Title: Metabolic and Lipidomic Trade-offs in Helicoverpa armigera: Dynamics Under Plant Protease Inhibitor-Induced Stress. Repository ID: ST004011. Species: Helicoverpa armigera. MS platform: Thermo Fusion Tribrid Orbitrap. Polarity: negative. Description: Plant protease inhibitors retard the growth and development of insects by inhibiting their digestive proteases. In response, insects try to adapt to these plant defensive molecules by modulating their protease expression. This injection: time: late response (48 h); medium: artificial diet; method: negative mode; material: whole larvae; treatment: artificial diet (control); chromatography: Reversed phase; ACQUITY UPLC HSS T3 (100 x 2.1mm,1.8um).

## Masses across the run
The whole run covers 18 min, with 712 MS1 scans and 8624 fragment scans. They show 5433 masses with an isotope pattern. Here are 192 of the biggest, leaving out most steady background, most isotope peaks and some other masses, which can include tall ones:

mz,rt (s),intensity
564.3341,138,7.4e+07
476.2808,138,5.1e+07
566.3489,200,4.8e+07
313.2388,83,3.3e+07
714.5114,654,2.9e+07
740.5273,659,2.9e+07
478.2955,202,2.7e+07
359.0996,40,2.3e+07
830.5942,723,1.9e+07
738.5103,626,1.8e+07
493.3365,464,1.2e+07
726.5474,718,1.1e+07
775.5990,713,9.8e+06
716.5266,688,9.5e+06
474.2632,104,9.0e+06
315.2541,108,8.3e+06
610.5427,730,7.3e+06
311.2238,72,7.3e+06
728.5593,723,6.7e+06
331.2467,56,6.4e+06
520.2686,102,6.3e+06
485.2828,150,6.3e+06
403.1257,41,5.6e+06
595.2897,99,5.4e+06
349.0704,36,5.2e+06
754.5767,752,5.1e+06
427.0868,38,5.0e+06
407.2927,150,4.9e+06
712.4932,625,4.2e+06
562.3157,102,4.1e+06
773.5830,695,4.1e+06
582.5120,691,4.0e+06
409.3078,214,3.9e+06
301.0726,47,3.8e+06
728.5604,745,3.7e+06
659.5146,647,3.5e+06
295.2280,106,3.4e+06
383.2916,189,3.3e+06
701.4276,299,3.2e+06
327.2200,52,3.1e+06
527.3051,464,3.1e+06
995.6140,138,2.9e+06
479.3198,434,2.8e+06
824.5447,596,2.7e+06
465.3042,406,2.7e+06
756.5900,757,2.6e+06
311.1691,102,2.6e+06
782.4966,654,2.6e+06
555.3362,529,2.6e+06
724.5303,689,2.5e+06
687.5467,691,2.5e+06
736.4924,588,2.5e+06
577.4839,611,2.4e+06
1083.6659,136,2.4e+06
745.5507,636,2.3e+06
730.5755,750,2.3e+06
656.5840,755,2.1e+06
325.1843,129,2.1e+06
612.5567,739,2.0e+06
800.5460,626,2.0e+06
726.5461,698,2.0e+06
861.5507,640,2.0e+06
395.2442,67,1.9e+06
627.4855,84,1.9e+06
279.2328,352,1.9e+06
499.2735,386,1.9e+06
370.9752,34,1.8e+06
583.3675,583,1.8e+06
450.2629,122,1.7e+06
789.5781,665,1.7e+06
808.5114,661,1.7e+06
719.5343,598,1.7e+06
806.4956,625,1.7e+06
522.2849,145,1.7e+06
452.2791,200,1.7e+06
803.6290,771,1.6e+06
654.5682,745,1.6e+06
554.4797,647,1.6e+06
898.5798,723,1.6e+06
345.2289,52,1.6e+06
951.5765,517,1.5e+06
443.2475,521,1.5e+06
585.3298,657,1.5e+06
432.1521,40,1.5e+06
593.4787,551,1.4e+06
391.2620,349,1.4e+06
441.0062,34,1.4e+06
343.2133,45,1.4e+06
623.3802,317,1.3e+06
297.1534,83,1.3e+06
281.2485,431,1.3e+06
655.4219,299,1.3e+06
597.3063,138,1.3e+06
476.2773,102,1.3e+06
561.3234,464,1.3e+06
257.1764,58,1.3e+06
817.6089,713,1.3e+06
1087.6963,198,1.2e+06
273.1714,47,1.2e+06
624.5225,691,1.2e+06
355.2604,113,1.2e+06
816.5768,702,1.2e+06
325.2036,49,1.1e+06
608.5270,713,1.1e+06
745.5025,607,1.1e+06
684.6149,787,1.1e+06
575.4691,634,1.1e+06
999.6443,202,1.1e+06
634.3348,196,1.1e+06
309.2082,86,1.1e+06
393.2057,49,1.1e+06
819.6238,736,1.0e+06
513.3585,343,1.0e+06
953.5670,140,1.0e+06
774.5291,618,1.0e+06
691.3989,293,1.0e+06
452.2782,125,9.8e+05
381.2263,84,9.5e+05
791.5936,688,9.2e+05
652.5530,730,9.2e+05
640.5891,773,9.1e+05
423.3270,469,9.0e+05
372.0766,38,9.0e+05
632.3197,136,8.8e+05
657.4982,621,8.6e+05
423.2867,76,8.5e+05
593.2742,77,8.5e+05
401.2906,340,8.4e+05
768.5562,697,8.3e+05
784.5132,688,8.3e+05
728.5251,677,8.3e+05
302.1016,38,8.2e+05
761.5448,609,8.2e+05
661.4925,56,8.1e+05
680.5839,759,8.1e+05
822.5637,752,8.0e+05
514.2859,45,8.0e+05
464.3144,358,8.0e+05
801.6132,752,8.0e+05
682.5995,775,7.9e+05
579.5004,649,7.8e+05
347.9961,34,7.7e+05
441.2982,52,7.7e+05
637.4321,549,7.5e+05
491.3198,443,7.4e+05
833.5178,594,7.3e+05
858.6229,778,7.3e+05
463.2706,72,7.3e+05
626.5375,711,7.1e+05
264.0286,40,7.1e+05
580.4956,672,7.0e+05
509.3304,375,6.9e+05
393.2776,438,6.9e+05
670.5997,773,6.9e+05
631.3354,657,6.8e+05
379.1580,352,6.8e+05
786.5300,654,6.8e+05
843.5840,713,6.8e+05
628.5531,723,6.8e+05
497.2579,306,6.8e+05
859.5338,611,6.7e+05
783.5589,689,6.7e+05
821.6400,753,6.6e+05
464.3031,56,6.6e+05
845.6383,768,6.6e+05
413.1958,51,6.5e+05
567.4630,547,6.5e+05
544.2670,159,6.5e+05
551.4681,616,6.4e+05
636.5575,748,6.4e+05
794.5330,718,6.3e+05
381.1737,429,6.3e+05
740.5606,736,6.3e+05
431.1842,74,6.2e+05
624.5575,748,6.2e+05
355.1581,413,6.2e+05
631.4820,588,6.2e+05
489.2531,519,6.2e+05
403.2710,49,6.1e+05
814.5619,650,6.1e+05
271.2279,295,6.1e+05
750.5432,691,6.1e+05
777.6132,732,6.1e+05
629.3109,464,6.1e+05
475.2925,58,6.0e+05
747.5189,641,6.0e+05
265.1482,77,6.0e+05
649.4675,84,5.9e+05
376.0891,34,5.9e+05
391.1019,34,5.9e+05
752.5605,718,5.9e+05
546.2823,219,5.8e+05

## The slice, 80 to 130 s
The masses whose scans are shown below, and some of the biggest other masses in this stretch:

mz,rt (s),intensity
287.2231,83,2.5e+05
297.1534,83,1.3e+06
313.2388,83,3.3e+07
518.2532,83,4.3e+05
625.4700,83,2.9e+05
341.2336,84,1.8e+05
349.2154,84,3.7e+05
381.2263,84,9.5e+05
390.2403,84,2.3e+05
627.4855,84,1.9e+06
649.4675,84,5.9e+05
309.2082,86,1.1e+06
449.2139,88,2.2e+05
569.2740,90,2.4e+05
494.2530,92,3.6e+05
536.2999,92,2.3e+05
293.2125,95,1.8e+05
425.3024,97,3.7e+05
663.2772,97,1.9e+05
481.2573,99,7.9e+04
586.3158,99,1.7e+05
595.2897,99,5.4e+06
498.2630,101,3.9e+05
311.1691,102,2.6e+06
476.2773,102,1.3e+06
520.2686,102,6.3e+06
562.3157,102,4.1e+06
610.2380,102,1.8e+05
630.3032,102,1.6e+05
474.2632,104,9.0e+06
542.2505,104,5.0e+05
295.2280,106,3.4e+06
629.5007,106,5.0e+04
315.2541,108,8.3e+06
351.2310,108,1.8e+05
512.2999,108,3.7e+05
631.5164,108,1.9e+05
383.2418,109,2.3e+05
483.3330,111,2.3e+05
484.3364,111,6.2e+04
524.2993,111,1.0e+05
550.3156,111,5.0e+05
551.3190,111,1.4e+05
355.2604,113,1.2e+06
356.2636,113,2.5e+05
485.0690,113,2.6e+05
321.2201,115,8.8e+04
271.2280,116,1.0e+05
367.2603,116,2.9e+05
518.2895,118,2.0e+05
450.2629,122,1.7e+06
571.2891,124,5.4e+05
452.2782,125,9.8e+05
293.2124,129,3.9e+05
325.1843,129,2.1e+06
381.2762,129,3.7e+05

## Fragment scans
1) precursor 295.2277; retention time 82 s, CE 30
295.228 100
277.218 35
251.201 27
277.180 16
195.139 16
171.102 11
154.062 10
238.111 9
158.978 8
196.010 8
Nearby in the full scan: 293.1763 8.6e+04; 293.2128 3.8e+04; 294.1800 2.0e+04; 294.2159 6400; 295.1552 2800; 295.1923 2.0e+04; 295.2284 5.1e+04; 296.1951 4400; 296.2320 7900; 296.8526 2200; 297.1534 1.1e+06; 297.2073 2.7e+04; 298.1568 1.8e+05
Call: The ion is C18H31O3-. Likely class: Fatty Acyls.
Peaks:
  m/z 171.102 C9H15O3- (C9H16 lost)
  m/z 195.139 C12H19O2- (C6H12O lost)
  m/z 251.201 C16H27O2- (C2H4O lost)
  m/z 277.218 C18H29O2- (H2O lost)
  m/z 295.228 precursor

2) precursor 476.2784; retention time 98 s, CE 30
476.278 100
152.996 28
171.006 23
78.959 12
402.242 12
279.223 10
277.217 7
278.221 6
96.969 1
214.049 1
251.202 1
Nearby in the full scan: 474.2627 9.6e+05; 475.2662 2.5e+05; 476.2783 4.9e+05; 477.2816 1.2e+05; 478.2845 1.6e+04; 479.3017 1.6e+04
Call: The ion is C23H43NO7P-. Likely class: Glycerophospholipids.
Peaks:
  m/z 78.959 O3P-
  m/z 96.969 H2O4P-
  m/z 152.996 C3H6O5P-
  m/z 171.006 C3H8O6P-
  m/z 277.217 C18H29O2- (C5H14NO5P lost)
  m/z 402.242 C20H37NO5P- (C3H6O2 lost)
  m/z 476.278 precursor

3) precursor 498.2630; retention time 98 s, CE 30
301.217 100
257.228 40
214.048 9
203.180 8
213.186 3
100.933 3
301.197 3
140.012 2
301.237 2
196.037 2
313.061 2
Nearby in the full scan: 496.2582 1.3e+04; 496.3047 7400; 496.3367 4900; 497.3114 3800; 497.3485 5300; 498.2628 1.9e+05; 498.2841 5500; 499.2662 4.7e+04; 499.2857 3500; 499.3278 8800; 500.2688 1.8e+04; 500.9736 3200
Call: Tentatively GP-NAE 18:2, CCCCCC=CCC=CCCCCCCCC(=O)NCCOP(=O)(O)OCC(O)CO or a related isomer (C23H44NO7P, [M+Na-2H]-). Likely class: Glycerophospholipids. Another ion of the same compound would help confirm this.
Peaks:
  m/z 203.180 C15H23-
  m/z 257.228 C19H29-
  m/z 301.217 C20H29O2-

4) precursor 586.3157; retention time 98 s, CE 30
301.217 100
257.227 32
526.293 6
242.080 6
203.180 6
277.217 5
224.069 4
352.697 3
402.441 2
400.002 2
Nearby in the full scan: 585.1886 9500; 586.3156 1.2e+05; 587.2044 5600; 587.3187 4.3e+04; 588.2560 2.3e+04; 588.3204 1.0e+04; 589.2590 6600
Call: Fragments are those of a lysophosphatidylcholine. Mass fits LPC 20:5, C28H48NO7P, as [M+HCOO]-.
Peaks:
  m/z 203.180 C15H23-
  m/z 242.080 C7H17NO6P-
  m/z 257.227 C19H29-
  m/z 277.217 C18H29O2-
  m/z 301.217 C20H29O2-
  m/z 526.293 C27H45NO7P- (C2H4O2 lost)

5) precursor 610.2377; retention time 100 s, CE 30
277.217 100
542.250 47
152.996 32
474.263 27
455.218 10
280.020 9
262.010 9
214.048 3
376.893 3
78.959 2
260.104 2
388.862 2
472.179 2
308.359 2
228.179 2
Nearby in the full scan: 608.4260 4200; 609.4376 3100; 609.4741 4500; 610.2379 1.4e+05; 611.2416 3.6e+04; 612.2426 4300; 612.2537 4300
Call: Tentatively the lipid LPS 20:5 (C26H42NO9P, [M-H+HCOONa]-). Another ion of the same compound would help confirm this.
Peaks:
  m/z 262.010 C6H10NNaO7P-
  m/z 277.217 C18H29O2-
  m/z 280.020 C6H12NNaO8P-

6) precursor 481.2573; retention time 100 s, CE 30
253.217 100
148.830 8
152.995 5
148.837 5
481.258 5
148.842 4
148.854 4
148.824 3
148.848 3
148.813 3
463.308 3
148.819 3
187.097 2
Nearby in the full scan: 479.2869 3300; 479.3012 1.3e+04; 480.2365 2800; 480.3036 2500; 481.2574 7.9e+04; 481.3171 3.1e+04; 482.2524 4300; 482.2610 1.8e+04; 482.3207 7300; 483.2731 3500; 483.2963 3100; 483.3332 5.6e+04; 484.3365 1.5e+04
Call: Lipid: LPG 16:1 (C22H43O9P, [M-H]-). Double-bond position and branching are not determined.
Peaks:
  m/z 152.995 C3H6O5P-
  m/z 253.217 C16H29O2-
  m/z 481.258 precursor

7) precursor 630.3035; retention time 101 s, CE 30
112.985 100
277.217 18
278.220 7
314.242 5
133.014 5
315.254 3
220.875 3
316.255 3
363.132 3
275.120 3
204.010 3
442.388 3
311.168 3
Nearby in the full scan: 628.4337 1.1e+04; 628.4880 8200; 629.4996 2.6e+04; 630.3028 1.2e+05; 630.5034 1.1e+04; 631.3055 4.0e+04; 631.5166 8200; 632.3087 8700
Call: The ion is C28H50NNaO11P-. Another ion of the same compound would help confirm this.
Peaks:
  m/z 112.985 C2H2NaO4-
  m/z 133.014 C4H5O5-
  m/z 277.217 C18H29O2-

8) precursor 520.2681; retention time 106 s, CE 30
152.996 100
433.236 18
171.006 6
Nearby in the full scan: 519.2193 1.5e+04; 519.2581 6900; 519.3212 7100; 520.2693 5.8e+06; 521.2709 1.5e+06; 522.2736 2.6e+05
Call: The ion is C24H43NO9P-. Likely class: Glycerophospholipids.
Peaks:
  m/z 152.996 C3H6O5P-
  m/z 171.006 C3H8O6P-
  m/z 433.236 C21H38O7P- (C3H5NO2 lost)

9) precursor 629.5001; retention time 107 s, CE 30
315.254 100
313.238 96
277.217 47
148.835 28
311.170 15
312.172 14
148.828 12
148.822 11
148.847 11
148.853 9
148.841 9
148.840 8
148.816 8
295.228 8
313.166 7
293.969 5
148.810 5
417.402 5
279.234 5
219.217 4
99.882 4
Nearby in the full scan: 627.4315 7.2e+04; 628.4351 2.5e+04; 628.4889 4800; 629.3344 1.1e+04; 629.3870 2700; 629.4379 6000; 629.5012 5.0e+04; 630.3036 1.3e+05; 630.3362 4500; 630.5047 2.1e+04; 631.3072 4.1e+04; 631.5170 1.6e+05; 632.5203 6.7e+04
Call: Best ion formula, uncertain: C36H69O8-.
Peaks:
  m/z 277.217 C18H29O2-
  m/z 279.234 C18H31O2-
  m/z 295.228 C18H31O3-
  m/z 311.170 C13H27O8-
  m/z 313.166 C16H25O6-
  m/z 313.238 C18H33O4-
  m/z 315.254 C18H35O4-

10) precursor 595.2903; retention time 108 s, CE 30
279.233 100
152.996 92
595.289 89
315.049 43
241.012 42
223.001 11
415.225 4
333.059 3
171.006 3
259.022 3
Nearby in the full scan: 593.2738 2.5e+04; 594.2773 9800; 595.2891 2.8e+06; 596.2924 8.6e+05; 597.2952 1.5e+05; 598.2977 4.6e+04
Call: Fragments are those of a lysophosphatidylinositol. Mass fits LPI 18:2, C27H49O12P, as [M-H]-.
Peaks:
  m/z 152.996 C3H6O5P-
  m/z 223.001 C6H8O7P-
  m/z 241.012 C6H10O8P-
  m/z 279.233 C18H31O2-
  m/z 315.049 C9H16O10P-
  m/z 415.225 C21H36O6P- (C6H12O6 lost)
  m/z 595.289 precursor

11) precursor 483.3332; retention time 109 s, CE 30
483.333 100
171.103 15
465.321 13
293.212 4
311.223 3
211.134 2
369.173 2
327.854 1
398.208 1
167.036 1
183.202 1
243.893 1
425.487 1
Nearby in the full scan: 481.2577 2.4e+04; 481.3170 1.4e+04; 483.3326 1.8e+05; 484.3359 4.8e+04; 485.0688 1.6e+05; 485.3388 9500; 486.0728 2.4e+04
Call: The ion is C27H47O7-.
Peaks:
  m/z 167.036 C8H7O4-
  m/z 171.103 C9H15O3-
  m/z 211.134 C12H19O3-
  m/z 293.212 C18H29O3- (C9H18O4 lost)
  m/z 311.223 C18H31O4- (C9H16O3 lost)
  m/z 465.321 C27H45O6- (H2O lost)
  m/z 483.333 precursor

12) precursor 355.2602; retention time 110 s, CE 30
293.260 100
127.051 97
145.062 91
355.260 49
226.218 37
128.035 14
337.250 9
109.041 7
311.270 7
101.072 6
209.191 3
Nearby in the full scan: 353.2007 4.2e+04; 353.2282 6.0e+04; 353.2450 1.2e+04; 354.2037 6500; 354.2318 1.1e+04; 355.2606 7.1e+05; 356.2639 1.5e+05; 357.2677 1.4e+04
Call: [M-H]- of C19H36N2O4; probably Gln-C14:0, CCCCCCCCCCCCCC(=O)NC(CCC(N)=O)C(=O)O or a near isomer. Likely class: Carboxylic acids and derivatives.
Peaks:
  m/z 101.072 C4H9N2O-
  m/z 109.041 C5H5N2O-
  m/z 127.051 C5H7N2O2-
  m/z 128.035 C5H6NO3-
  m/z 145.062 C5H9N2O3-
  m/z 226.218 C14H28NO- (C5H7NO3 lost)
  m/z 293.260 C18H33N2O- (CH2O3 lost)
  m/z 311.270 C18H35N2O2- (CO2 lost)
  m/z 337.250 C19H33N2O3- (H2O lost)
  m/z 355.260 precursor

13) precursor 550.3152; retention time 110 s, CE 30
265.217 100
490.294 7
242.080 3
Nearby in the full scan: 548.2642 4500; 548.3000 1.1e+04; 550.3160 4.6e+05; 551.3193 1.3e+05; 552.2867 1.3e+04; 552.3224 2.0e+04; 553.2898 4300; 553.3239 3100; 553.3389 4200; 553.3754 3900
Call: Tentatively the lipid LPC 17:2 (C25H48NO7P, [M+HCOO]-).
Peaks:
  m/z 265.217 C17H29O2-
  m/z 490.294 C24H45NO7P- (C2H4O2 lost)

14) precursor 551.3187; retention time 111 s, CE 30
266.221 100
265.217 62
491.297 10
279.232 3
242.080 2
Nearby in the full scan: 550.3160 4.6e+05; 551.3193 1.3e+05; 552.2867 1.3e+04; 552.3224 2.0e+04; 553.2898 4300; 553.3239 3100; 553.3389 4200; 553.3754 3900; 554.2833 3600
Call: The ion is C26H49NO9P-. The selected precursor is its M+1 isotope peak.

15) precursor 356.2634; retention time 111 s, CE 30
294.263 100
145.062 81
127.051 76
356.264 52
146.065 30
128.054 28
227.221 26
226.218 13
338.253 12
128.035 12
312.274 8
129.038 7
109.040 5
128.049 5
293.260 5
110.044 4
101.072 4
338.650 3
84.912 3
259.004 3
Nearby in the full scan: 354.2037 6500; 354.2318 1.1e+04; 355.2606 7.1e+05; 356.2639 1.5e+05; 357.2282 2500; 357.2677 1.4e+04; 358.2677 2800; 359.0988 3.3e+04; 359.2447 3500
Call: The ion is C19H35N2O4-. The selected precursor is its M+1 isotope peak.

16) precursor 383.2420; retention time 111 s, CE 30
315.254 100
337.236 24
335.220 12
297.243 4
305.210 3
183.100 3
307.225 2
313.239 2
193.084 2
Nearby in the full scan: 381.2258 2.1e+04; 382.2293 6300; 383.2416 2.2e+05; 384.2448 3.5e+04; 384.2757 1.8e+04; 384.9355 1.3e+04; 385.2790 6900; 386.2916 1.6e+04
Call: The ion is C19H36NaO6-. Likely class: Fatty Acyls. Another ion of the same compound would help confirm this.
Peaks:
  m/z 297.243 C18H33O3- (CH3NaO3 lost)
  m/z 315.254 C18H35O4- (CHNaO2 lost)
  m/z 335.220 C18H32NaO4- (CH4O2 lost)
  m/z 337.236 C18H34NaO4- (CH2O2 lost)

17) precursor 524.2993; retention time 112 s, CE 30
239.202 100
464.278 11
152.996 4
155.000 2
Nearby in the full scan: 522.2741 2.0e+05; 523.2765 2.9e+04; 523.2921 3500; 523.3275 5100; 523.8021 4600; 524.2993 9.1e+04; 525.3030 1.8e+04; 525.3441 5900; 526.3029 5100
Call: Lipid: LPC 15:1 (C23H46NO7P, [M+HCOO]-).
Peaks:
  m/z 239.202 C15H27O2-
  m/z 464.278 C22H43NO7P- (C2H4O2 lost)

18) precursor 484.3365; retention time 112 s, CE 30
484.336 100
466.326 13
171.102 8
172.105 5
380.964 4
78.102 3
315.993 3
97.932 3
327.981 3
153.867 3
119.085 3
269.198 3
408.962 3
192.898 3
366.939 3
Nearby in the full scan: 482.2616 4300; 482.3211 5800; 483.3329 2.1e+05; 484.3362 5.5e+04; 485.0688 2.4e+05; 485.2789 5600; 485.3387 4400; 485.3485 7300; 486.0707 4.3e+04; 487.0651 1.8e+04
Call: The ion is C27H47O7-. The selected precursor is its M+1 isotope peak.

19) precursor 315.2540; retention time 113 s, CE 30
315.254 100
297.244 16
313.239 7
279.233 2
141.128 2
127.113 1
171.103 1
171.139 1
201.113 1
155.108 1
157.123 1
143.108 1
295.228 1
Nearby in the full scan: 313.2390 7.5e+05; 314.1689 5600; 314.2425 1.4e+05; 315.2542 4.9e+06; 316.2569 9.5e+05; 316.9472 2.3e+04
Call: The ion is C18H35O4-. Likely class: Fatty Acyls.
Peaks:
  m/z 127.113 C8H15O- (C10H20O3 lost)
  m/z 141.128 C9H17O- (C9H18O3 lost)
  m/z 143.108 C8H15O2- (C10H20O2 lost)
  m/z 155.108 C9H15O2- (C9H20O2 lost)
  m/z 157.123 C9H17O2- (C9H18O2 lost)
  m/z 171.103 C9H15O3- (C9H20O lost)
  m/z 171.139 C10H19O2- (C8H16O2 lost)
  m/z 201.113 C10H17O4- (C8H18 lost)
  m/z 279.233 C18H31O2- (2 H2O lost)
  m/z 297.244 C18H33O3- (H2O lost)
  m/z 315.254 precursor

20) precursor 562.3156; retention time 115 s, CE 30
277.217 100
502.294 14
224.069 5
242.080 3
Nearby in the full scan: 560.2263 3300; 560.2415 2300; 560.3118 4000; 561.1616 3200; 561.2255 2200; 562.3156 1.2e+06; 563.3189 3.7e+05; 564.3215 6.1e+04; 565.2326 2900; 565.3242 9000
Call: Fragments are those of a lysophosphatidylcholine. Mass fits LPC 18:3, C26H48NO7P, as [M+HCOO]-. Double-bond position and branching are not determined.
Peaks:
  m/z 224.069 C7H15NO5P-
  m/z 277.217 C18H29O2-
  m/z 502.294 C25H45NO7P- (C2H4O2 lost)

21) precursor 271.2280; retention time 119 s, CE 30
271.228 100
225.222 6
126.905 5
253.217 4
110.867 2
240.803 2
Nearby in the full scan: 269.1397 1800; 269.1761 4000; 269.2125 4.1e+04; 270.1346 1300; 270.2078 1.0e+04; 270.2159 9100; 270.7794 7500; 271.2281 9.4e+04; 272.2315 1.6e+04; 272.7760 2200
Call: The ion is C16H31O3-. Likely class: Fatty Acyls.
Peaks:
  m/z 225.222 C15H29O- (CH2O2 lost)
  m/z 253.217 C16H29O2- (H2O lost)
  m/z 271.228 precursor

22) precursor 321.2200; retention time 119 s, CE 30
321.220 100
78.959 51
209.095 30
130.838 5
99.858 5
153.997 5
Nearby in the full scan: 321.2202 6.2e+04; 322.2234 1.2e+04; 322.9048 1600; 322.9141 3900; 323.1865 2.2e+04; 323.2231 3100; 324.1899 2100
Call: Tentatively Bis(2-ethylhexyl) phosphate, CCCCC(CC)COP(=O)(O)OCC(CC)CCCC or a related isomer (C16H35O4P, [M-H]-). Likely class: Organic phosphoric acids and derivatives.
Candidates for C16H35O4P [M-H]-, with the chance of each:
  Bis(2-ethylhexyl) phosphate, CCCCC(CC)COP(=O)(O)OCC(CC)CCCC, p=0.41
  dioctyl hydrogen phosphate, CCCCCCCCOP(=O)(O)OCCCCCCCC, p=0.11
  hexadecyl dihydrogen phosphate, CCCCCCCCCCCCCCCCOP(=O)(O)O, p=0.10
  other, p=0.38
Peaks:
  m/z 78.959 O3P-
  m/z 209.095 C8H18O4P- (C8H16 lost)
  m/z 321.220 precursor

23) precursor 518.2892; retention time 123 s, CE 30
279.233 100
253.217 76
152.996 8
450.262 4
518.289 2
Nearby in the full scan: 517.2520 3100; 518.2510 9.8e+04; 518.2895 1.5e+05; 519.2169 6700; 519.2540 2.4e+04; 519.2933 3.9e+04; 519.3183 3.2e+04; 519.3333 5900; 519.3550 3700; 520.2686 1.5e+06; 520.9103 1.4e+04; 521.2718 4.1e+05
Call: Probably PE 20:2, C25H46NO8P, as [M-H]-.
Peaks:
  m/z 152.996 C3H6O5P-
  m/z 253.217 C16H29O2-
  m/z 279.233 C18H31O2-
  m/z 518.289 precursor

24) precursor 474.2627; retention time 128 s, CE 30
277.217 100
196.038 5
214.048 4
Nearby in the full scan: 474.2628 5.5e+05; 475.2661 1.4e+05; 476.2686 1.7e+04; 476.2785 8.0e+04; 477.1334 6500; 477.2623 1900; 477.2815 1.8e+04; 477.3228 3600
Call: This mass peaks at the same time as that of scan 8, and the two masses fit one molecule, C23H42NO7P, as [M+HCOO]- there and [M-H]- here. Fragments are those of a lysophosphatidylethanolamine. Mass fits LPE 18:3, C23H42NO7P, as [M-H]-. The chain is known only by its carbons and double bonds.
Peaks:
  m/z 196.038 C5H11NO5P-
  m/z 277.217 C18H29O2- (C5H12NO5P lost)

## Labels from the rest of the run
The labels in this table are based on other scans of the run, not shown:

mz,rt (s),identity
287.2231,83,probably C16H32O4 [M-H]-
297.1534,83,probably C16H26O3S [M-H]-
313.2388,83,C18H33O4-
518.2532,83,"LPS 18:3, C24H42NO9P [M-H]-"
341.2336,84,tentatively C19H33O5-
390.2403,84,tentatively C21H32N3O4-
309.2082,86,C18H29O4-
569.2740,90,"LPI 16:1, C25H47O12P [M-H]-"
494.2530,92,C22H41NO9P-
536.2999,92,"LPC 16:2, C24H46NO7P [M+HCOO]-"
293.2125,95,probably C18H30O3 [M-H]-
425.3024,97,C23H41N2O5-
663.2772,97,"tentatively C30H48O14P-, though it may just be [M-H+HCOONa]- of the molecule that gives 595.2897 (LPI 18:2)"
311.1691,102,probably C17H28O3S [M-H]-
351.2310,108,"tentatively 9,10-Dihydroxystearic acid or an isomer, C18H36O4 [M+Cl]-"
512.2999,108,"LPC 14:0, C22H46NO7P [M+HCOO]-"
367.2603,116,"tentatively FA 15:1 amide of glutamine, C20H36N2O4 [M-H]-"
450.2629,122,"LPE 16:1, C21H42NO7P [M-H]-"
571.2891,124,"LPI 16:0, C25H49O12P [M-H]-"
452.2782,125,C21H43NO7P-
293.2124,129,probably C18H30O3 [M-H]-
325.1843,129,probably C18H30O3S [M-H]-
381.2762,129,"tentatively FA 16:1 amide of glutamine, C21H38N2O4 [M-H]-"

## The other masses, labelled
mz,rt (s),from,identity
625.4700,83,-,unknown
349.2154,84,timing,probably [M+Cl]- of the molecule that gives 313.2388 (C18H34O4)
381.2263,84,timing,probably [M-H+HCOONa]- of the molecule that gives 313.2388 (C18H34O4)
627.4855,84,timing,probably [2M-H]- of the molecule that gives 313.2388 (C18H34O4)
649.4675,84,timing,probably [2M+Na-2H]- of the molecule that gives 313.2388 (C18H34O4)
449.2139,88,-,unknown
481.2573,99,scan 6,"LPG 16:1, C22H43O9P [M-H]-"
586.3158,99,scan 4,"LPC 20:5, C28H48NO7P [M+HCOO]-"
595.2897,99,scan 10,"LPI 18:2, C27H49O12P [M-H]-"
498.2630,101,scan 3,"tentatively GP-NAE 18:2 or an isomer, C23H44NO7P [M+Na-2H]-"
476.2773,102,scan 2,C23H43NO7P-
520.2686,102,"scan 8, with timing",probably [M+HCOO]- of the molecule that gives 474.2632 (LPE 18:3)
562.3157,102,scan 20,"LPC 18:3, C26H48NO7P [M+HCOO]-"
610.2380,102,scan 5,"tentatively LPS 20:5, C26H42NO9P [M-H+HCOONa]-"
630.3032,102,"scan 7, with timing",probably [M+HCOO+HCOONa]- of the molecule that gives 562.3157 (LPC 18:3)
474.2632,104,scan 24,"LPE 18:3, C23H42NO7P [M-H]-"
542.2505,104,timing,probably [M-H+HCOONa]- of the molecule that gives 474.2632 (LPE 18:3)
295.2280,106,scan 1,C18H31O3-
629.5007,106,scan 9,tentatively C36H69O8-
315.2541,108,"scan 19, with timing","probably [M-H]- of the molecule that gives 351.2310 (tentatively 9,10-Dihydroxystearic acid or an isomer)"
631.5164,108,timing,"probably [2M-H]- of the molecule that gives 351.2310 (tentatively 9,10-Dihydroxystearic acid or an isomer)"
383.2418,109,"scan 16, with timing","probably [M-H+HCOONa]- of the molecule that gives 351.2310 (tentatively 9,10-Dihydroxystearic acid or an isomer)"
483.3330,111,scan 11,C27H47O7-
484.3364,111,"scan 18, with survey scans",probably an isotope peak of 483.3330
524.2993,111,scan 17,"LPC 15:1, C23H46NO7P [M+HCOO]-"
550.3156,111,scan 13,"tentatively LPC 17:2, C25H48NO7P [M+HCOO]-"
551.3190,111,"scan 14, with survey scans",probably an isotope peak of 550.3156
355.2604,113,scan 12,"likely Gln-C14:0 or an isomer, C19H36N2O4 [M-H]-"
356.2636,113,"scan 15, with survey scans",probably an isotope peak of 355.2604
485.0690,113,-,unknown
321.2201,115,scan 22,"tentatively Bis(2-ethylhexyl) phosphate or an isomer, C16H35O4P [M-H]-, usually a lab contaminant"
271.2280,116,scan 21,C16H31O3-
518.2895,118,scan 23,"likely PE 20:2, C25H46NO8P [M-H]-"

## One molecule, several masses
- At 83 s, 5 masses probably come from one molecule, C18H34O4: 313.2388 [M-H]-, 349.2154 [M+Cl]-, 381.2263 [M-H+HCOONa]-, 627.4855 [2M-H]- and 649.4675 [2M+Na-2H]-.
- At 102 s, 2 masses probably come from one molecule, LPC 18:3 (C26H48NO7P): 562.3157 [M+HCOO]- and 630.3032 [M+HCOO+HCOONa]-.
- At 104 s, 3 masses probably come from one molecule, LPE 18:3 (C23H42NO7P): 474.2632 [M-H]-, 520.2686 [M+HCOO]- and 542.2505 [M-H+HCOONa]-.
- At 108 s, 4 masses probably come from one molecule, tentatively 9,10-Dihydroxystearic acid or an isomer (C18H36O4): 351.2310 [M+Cl]-, 315.2541 [M-H]-, 383.2418 [M-H+HCOONa]- and 631.5164 [2M-H]-.